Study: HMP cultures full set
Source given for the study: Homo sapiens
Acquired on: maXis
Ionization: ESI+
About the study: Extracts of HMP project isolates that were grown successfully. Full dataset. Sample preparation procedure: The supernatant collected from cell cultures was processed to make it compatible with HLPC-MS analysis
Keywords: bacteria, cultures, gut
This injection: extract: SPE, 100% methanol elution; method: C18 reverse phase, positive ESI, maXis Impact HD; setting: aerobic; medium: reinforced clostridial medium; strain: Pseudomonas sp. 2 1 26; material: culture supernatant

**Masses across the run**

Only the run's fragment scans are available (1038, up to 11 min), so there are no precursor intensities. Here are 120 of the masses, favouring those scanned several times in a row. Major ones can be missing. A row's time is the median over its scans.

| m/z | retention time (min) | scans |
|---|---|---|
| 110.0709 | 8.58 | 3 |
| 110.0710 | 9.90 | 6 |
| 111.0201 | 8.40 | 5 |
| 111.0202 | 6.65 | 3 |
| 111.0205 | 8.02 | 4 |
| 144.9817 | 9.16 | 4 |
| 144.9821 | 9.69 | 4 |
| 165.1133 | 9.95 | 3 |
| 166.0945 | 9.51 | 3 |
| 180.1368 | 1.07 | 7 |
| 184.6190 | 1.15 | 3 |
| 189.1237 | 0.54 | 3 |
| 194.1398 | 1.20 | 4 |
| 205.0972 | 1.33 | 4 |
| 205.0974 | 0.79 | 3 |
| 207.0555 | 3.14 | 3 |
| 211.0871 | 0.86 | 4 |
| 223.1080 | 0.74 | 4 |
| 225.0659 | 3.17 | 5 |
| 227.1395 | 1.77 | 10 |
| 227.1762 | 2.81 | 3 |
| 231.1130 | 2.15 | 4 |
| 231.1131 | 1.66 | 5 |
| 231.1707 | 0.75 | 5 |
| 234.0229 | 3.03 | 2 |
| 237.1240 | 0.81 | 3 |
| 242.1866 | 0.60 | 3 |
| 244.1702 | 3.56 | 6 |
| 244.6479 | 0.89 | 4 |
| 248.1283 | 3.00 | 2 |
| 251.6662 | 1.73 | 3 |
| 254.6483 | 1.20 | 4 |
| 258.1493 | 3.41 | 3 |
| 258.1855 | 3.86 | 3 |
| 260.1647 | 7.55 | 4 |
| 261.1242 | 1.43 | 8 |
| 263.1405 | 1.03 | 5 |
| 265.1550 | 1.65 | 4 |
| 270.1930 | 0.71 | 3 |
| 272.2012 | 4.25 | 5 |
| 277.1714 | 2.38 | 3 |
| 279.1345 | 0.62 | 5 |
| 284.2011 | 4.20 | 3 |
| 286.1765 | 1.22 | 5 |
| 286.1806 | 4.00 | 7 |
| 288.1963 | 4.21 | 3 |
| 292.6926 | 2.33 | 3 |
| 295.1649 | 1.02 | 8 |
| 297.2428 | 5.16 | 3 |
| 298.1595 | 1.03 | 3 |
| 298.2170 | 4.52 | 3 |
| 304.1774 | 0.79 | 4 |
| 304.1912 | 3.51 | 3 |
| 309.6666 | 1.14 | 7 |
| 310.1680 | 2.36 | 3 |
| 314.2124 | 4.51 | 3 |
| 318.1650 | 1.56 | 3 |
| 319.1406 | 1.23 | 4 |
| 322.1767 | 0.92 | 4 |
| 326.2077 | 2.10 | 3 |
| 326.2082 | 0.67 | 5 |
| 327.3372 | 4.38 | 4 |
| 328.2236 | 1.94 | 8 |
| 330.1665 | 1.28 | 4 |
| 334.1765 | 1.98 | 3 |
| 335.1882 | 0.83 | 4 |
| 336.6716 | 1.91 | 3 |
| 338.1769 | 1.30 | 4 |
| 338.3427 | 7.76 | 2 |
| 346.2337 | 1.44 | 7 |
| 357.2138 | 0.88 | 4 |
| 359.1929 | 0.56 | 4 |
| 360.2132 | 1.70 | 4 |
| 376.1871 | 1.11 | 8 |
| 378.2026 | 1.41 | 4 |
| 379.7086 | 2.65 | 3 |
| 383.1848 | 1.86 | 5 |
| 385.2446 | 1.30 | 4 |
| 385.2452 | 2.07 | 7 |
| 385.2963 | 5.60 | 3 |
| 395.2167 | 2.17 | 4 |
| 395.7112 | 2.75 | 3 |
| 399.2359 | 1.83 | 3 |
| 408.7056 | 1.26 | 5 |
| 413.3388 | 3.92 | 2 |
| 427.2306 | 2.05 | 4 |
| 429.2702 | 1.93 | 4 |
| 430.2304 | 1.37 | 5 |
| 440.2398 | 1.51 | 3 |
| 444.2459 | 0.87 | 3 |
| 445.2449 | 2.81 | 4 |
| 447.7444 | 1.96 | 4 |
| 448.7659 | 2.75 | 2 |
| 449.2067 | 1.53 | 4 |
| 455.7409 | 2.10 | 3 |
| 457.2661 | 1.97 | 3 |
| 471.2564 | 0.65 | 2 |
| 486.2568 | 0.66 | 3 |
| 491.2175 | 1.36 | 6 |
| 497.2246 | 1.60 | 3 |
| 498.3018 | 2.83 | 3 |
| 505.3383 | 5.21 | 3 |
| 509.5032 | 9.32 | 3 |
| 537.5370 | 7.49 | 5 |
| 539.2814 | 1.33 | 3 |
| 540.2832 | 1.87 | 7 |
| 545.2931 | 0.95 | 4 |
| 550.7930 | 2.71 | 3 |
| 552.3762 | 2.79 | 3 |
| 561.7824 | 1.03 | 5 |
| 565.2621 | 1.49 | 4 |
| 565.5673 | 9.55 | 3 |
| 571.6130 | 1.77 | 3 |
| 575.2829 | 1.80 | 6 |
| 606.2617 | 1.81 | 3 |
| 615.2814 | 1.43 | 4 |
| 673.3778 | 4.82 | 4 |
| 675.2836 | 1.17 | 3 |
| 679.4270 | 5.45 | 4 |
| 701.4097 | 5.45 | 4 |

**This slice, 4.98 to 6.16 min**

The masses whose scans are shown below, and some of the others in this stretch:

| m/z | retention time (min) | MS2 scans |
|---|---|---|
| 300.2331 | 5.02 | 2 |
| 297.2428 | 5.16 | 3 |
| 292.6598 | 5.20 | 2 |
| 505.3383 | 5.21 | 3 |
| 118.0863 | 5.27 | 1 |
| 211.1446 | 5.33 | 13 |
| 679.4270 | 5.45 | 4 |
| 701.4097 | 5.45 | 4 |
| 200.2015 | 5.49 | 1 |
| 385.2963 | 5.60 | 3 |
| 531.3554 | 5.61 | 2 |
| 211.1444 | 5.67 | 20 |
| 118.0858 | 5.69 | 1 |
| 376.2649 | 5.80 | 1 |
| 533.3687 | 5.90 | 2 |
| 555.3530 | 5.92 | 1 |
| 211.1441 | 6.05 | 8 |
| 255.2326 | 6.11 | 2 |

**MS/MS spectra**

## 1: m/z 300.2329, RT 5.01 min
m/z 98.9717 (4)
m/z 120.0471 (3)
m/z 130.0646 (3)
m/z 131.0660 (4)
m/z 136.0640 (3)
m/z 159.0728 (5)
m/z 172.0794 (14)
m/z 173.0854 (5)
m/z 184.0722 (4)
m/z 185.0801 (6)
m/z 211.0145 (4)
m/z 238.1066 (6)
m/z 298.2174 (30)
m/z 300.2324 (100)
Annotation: Ion formula probably C20H30NO+. The call may need more than this one scan.

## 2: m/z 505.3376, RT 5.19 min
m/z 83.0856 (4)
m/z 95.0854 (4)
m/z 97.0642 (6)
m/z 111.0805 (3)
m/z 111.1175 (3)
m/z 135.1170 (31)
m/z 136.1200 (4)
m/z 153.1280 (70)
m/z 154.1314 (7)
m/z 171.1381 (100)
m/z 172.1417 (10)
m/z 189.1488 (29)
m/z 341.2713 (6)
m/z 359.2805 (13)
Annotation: Putatively Rha-C10-C10 (C26H48O9, [M+H]+): CCCCCCCC(CC(=O)O)OC(=O)CC(CCCCCCC)OC1OC(C)C(O)C(O)C1O Stereochemistry is not determined.
Peak formulas, by exact mass:
83.0856 C6H11+
95.0854 C7H11+
97.0642 C6H9O+
111.0805 C7H11O+
111.1175 C8H15+
135.1170 C10H15+
153.1280 C10H17O+
171.1381 C10H19O2+
189.1488 C10H21O3+

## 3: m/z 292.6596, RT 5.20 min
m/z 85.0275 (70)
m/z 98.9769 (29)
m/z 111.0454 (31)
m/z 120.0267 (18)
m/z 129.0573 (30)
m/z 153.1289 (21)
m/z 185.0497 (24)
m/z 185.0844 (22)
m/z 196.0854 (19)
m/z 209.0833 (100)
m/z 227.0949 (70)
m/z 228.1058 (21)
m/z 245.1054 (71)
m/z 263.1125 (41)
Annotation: No confident match or formula.

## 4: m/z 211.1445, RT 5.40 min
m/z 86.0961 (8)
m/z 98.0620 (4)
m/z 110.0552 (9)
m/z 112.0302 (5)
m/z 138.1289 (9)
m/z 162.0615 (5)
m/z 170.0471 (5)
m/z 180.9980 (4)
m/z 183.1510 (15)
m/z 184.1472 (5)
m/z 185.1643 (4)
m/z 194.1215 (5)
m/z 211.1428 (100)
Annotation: Ion formula probably C11H19N2O2+.

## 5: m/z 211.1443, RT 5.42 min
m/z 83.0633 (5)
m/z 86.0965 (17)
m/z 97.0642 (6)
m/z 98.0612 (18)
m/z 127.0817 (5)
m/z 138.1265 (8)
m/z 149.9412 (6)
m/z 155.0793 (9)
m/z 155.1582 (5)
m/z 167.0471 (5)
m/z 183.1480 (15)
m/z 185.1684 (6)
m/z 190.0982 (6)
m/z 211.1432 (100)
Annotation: Ion formula C11H19N2O2+; adduct and structure open.

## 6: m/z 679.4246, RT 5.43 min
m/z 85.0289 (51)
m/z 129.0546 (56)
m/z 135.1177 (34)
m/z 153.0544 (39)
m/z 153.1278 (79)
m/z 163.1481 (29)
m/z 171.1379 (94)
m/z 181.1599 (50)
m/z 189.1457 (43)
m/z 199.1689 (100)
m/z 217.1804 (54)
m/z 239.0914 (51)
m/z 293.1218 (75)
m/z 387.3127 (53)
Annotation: [M+H]+ of C34H62O13; a weak lead is CCCCCCCCCC(CC(=O)OC(CCCCCCC)CC(=O)O)OC1OC(C)C(O)C(O)C1OC1OC(C)C(O)C(O)C1O or something close to it.
Candidates for C34H62O13 [M+H]+, with the chance of each:
0.18 CCCCCCCCCC(CC(=O)OC(CCCCCCC)CC(=O)O)OC1OC(C)C(O)C(O)C1OC1OC(C)C(O)C(O)C1O
0.14 CCCCCCCCCC(CC(=O)O)OC(=O)CC(CCCCCCC)OC1OC(C)C(O)C(O)C1OC1OC(C)C(O)C(O)C1O
0.68 something else
Peak formulas, by exact mass:
85.0289 C4H5O2+
129.0546 C6H9O3+
135.1177 C10H15+
153.0544 C8H9O3+
153.1278 C10H17O+
163.1481 C12H19+
171.1379 C10H19O2+
199.1689 C12H23O2+
217.1804 C12H25O3+
239.0914 C12H15O5+

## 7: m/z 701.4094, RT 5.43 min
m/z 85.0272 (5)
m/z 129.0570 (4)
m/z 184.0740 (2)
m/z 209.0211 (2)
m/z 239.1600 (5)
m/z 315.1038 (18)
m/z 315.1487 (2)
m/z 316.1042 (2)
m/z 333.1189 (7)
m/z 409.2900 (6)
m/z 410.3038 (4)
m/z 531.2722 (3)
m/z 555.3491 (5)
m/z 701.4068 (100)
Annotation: Appears at about the same time as scan 6, and the two masses fit one molecule, C34H62O13, as [M+H]+ there and [M+Na]+ here. The ion is then C34H62NaO13+.
Peak formulas, by exact mass:
315.1038 C12H20NaO8+
333.1189 C14H21O9+
410.3038 C24H42O5+•
555.3491 C28H52NaO9+ (C6H10O4 lost)
701.4068 C34H62NaO13+ precursor

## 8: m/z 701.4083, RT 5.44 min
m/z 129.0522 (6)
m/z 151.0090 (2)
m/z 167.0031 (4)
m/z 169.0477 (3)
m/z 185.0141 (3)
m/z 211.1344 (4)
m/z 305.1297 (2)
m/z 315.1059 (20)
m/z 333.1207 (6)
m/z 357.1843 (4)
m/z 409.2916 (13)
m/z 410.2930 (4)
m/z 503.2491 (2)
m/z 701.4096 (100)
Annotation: Elutes with scan 6, and the two masses fit one molecule, C34H62O13, as [M+H]+ there and [M+Na]+ here. That would make the ion C34H62NaO13+.
Peak formulas, by exact mass:
129.0522 C4H10NaO3+
169.0477 C6H10NaO4+
315.1059 C12H20NaO8+
357.1843 C25H25O2+
409.2916 C22H42NaO5+
503.2491 C24H39O11+
701.4096 C34H62NaO13+ precursor

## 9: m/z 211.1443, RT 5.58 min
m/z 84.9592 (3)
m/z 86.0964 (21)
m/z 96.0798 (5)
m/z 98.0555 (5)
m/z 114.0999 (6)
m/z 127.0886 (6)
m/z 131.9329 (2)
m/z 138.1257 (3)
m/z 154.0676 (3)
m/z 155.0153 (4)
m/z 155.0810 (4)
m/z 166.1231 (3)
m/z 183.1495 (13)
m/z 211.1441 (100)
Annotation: C11H19N2O2+; most likely C11H18N2O2 as [M+H]+. No structure assigned. Class: Carboxylic acids and derivatives.
Candidates for C11H18N2O2 [M+H]+, with the chance of each:
0.29 Cyclo(proline-leucine), CC(C)CC1NC(=O)C2CCCN2C1=O
0.71 something else
Peak formulas, by exact mass:
86.0964 C5H12N+ (C6H7NO2 lost)
96.0798 C6H10N+ (C5H9NO2 lost)
155.0810 C7H11N2O2+ (C4H8 lost)
166.1231 C10H16NO+ (CH3NO lost)
183.1495 C10H19N2O+ (CO lost)
211.1441 C11H19N2O2+ precursor

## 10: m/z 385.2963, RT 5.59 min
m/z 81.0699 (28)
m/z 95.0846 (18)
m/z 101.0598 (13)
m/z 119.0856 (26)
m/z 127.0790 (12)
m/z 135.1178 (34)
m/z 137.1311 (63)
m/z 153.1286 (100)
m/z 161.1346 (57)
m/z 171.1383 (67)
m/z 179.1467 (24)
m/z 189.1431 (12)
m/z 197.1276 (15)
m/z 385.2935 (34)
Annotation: Fragments with one fitting formula: 171.1383 C10H19O2+, 119.0856 C9H11+, 101.0598 C5H9O2+, 81.0699 C6H9+.

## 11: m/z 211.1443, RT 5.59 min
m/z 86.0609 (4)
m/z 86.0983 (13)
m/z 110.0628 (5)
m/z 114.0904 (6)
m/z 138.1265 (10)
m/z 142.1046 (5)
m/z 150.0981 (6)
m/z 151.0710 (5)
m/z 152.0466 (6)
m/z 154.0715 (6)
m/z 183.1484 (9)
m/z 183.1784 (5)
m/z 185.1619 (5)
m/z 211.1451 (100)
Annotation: Ion formula C11H19N2O2+; adduct and structure open.

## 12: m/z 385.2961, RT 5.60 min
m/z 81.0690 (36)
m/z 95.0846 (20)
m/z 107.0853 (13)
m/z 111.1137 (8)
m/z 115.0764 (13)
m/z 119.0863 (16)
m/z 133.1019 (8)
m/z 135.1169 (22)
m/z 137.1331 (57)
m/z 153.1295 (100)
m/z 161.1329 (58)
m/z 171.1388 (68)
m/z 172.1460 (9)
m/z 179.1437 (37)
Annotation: Fragments with one fitting formula: 161.1329 C12H17+, 135.1169 C10H15+, 107.0853 C8H11+.

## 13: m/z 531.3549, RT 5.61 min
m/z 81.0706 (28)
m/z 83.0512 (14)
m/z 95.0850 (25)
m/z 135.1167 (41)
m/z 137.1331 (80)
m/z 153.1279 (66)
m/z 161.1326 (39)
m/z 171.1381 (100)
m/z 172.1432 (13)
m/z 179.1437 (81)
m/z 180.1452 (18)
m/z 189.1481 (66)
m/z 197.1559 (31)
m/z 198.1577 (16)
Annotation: C28H51O9+; most likely C28H50O9 as [M+H]+. No structure assigned.
Peak formulas, by exact mass:
81.0706 C6H9+
95.0850 C7H11+
135.1167 C10H15+
137.1331 C10H17+
153.1279 C10H17O+
161.1326 C12H17+
171.1381 C10H19O2+
179.1437 C12H19O+
189.1481 C10H21O3+

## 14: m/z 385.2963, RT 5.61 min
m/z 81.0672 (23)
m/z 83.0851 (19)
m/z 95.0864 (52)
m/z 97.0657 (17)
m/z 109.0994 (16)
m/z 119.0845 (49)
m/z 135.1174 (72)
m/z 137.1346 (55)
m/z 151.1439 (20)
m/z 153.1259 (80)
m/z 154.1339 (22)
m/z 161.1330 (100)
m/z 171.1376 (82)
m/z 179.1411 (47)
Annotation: Fragments with one fitting formula: 171.1376 C10H19O2+, 154.1339 C8H16N3+, 83.0851 C6H11+.

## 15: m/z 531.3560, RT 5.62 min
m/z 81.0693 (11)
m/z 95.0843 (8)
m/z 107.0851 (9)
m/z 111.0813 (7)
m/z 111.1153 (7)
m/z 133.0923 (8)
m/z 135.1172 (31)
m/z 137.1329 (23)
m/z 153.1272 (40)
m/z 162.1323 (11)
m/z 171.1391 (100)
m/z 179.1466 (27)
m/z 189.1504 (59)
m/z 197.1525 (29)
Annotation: Fragments with one fitting formula: 153.1272 C10H17O+, 137.1329 C10H17+, 135.1172 C10H15+, 107.0851 C8H11+, 81.0693 C6H9+.

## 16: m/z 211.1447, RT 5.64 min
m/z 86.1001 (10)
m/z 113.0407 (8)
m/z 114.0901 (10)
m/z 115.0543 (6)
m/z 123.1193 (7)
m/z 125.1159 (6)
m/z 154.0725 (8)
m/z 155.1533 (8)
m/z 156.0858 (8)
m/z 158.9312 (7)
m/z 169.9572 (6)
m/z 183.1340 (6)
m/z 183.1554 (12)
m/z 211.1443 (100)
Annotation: Ion formula probably C11H19N2O2+.

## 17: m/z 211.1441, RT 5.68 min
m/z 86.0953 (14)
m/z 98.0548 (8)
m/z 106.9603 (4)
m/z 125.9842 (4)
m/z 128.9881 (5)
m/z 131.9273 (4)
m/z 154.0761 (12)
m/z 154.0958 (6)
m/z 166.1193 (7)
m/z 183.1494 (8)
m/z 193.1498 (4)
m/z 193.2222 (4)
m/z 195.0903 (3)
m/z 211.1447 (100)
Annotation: Ion formula probably C11H19N2O2+.

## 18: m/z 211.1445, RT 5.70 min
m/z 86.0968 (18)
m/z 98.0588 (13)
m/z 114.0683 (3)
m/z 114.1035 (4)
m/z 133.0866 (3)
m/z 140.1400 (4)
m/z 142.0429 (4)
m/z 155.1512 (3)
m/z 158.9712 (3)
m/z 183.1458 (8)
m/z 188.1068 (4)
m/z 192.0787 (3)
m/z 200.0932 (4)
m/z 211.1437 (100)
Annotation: C11H19N2O2+; most likely C11H18N2O2 as [M+H]+. No structure assigned.

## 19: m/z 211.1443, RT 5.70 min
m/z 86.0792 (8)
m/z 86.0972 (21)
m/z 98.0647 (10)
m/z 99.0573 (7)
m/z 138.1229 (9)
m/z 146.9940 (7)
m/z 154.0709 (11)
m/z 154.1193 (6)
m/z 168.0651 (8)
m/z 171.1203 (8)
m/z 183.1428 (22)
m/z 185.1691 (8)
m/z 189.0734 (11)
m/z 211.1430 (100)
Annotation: Ion formula probably C11H19N2O2+.

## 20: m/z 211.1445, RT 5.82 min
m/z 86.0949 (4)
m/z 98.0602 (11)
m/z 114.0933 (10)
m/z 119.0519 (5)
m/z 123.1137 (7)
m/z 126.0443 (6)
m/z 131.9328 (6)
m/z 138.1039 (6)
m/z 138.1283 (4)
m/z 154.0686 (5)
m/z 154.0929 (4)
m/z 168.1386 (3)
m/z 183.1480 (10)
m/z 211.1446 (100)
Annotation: [M+H]+ of C11H18N2O2; a weak lead is Cyclo(proline-leucine), CC(C)CC1NC(=O)C2CCCN2C1=O or something close to it.

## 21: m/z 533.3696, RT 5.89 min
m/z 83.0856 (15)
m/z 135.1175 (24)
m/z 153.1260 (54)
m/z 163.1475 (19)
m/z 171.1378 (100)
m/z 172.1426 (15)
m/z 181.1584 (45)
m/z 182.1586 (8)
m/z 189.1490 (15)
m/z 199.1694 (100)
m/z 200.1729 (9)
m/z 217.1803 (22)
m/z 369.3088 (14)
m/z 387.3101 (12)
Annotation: [M+H]+ of C28H52O9; a weak lead is CCCCCCCCCC(CC(=O)OC(CCCCCCC)CC(=O)O)OC1OC(C)C(O)C(O)C1O or something close to it. Class: Fatty Acyls.
Candidates for C28H52O9 [M+H]+, with the chance of each:
0.26 CCCCCCCCCC(CC(=O)OC(CCCCCCC)CC(=O)O)OC1OC(C)C(O)C(O)C1O
0.18 CCCCCCCCCC(CC(=O)O)OC(=O)CC(CCCCCCC)OC1OC(C)C(O)C(O)C1O
0.56 something else
Peak formulas, by exact mass:
83.0856 C6H11+
135.1175 C10H15+
163.1475 C12H19+
171.1378 C10H19O2+
181.1584 C12H21O+
189.1490 C10H21O3+
199.1694 C12H23O2+
217.1803 C12H25O3+
387.3101 C22H43O5+ (C6H10O4 lost)

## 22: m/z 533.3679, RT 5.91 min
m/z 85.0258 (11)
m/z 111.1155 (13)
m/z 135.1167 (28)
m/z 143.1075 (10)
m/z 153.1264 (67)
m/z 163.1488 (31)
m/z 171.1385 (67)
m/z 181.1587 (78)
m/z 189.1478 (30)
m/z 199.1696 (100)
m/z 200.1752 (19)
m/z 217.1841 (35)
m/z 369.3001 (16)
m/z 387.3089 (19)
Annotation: [M+H]+ of C28H52O9; a weak lead is CCCCCCCCCC(CC(=O)OC(CCCCCCC)CC(=O)O)OC1OC(C)C(O)C(O)C1O or something close to it. Class: Fatty Acyls.
Candidates for C28H52O9 [M+H]+, with the chance of each:
0.26 CCCCCCCCCC(CC(=O)OC(CCCCCCC)CC(=O)O)OC1OC(C)C(O)C(O)C1O
0.18 CCCCCCCCCC(CC(=O)O)OC(=O)CC(CCCCCCC)OC1OC(C)C(O)C(O)C1O
0.56 something else
Peak formulas, by exact mass:
135.1167 C10H15+
143.1075 C8H15O2+
153.1264 C10H17O+
163.1488 C12H19+
171.1385 C10H19O2+
181.1587 C12H21O+
189.1478 C10H21O3+
199.1696 C12H23O2+
369.3001 C22H41O4+ (C6H12O5 lost)
387.3089 C22H43O5+ (C6H10O4 lost)

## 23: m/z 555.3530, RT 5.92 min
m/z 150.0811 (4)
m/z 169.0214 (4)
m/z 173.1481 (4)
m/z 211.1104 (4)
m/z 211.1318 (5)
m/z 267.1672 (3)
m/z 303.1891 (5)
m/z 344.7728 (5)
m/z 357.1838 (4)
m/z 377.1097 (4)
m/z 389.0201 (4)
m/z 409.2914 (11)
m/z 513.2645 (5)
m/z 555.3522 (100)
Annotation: Ion formula C28H52NaO9+; adduct and structure open. This ion alone may not settle the call.

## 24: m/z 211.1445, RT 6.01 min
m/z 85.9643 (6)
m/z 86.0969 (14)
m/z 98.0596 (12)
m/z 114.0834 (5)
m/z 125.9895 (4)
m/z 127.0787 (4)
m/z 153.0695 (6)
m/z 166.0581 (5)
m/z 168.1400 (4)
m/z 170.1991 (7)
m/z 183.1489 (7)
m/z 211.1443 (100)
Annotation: C11H19N2O2+; most likely C11H18N2O2 as [M+H]+. No structure assigned.

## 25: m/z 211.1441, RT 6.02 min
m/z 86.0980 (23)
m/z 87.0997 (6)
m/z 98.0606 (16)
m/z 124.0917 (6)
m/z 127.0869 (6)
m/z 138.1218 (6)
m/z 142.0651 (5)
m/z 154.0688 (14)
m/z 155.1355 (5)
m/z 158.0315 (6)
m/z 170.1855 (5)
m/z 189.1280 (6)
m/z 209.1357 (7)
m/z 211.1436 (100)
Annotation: Ion formula probably C11H19N2O2+.

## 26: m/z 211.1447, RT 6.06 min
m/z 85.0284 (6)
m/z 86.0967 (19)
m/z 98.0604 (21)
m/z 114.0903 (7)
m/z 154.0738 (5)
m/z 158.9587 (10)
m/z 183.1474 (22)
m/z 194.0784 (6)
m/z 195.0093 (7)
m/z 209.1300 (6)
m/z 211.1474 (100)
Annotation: Fragments with one fitting formula: 98.0604 C5H8NO+, 86.0967 C5H12N+, 85.0284 C4H5O2+. Possible markers: 86.0967 (leucine or isoleucine immonium).

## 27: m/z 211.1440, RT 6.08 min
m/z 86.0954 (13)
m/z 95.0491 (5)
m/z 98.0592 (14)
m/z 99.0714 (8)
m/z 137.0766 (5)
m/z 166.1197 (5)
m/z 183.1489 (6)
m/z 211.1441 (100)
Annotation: C11H19N2O2+; most likely C11H18N2O2 as [M+H]+. No structure assigned. Class: Carboxylic acids and derivatives.
Peak formulas, by exact mass:
86.0954 C5H12N+ (C6H7NO2 lost)
95.0491 C6H7O+ (C5H12N2O lost)
98.0592 C5H8NO+ (C6H11NO lost)
183.1489 C10H19N2O+ (CO lost)
211.1441 C11H19N2O2+ precursor

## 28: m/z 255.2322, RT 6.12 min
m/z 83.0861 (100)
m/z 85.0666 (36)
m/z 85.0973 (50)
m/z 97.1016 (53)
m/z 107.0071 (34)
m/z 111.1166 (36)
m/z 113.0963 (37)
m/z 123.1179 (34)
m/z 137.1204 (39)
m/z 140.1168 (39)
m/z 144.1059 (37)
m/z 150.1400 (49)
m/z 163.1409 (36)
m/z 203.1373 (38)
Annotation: Ion formula C16H31O2+; adduct and structure open. Much of the strong signal is not assigned to this ion.

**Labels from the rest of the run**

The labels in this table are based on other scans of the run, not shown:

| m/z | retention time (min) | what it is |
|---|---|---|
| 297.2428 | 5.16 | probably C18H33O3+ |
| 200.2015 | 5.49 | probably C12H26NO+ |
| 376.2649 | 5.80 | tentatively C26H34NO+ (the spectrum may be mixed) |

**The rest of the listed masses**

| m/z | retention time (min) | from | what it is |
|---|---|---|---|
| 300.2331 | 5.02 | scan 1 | tentatively C20H30NO+ |
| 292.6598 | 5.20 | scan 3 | not assigned |
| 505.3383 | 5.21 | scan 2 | putatively Rha-C10-C10 or an isomer, C26H48O9 [M+H]+ |
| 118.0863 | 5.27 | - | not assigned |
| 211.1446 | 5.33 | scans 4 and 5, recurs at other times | tentatively C11H19N2O2+ (perhaps background, or a peak's tail) |
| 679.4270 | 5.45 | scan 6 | tentatively CCCCCCCCCC(CC(=O)OC(CCCCCCC)CC(=O)O)OC1OC(C)C(O)C(O)C1OC1OC(C)C(O)C(O)C1O or an isomer, C34H62O13 [M+H]+ |
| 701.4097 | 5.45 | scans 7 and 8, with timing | probably [M+Na]+ of the molecule that gives 679.4270 (C34H62O13) |
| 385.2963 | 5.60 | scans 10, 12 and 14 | not assigned |
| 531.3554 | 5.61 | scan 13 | probably C28H50O9 [M+H]+ |
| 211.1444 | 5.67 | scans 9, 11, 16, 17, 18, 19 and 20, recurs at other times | tentatively Cyclo(proline-leucine) or an isomer, C11H18N2O2 [M+H]+ (perhaps background, or a peak's tail) |
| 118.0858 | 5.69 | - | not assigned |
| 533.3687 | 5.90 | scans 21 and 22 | tentatively CCCCCCCCCC(CC(=O)OC(CCCCCCC)CC(=O)O)OC1OC(C)C(O)C(O)C1O or an isomer, C28H52O9 [M+H]+ |
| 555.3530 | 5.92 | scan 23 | probably C28H52NaO9+ |
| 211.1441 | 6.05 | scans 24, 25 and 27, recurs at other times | probably C11H18N2O2 [M+H]+ (perhaps background, or a peak's tail) |
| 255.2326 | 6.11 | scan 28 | probably C16H31O2+ (the spectrum may be mixed) |

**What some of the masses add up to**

- At 5.45 min, 2 masses probably come from one molecule, tentatively CCCCCCCCCC(CC(=O)OC(CCCCCCC)CC(=O)O)OC1OC(C)C(O)C(O)C1OC1OC(C)C(O)C(O)C1O or an isomer (C34H62O13): 679.4270 [M+H]+ and 701.4097 [M+Na]+.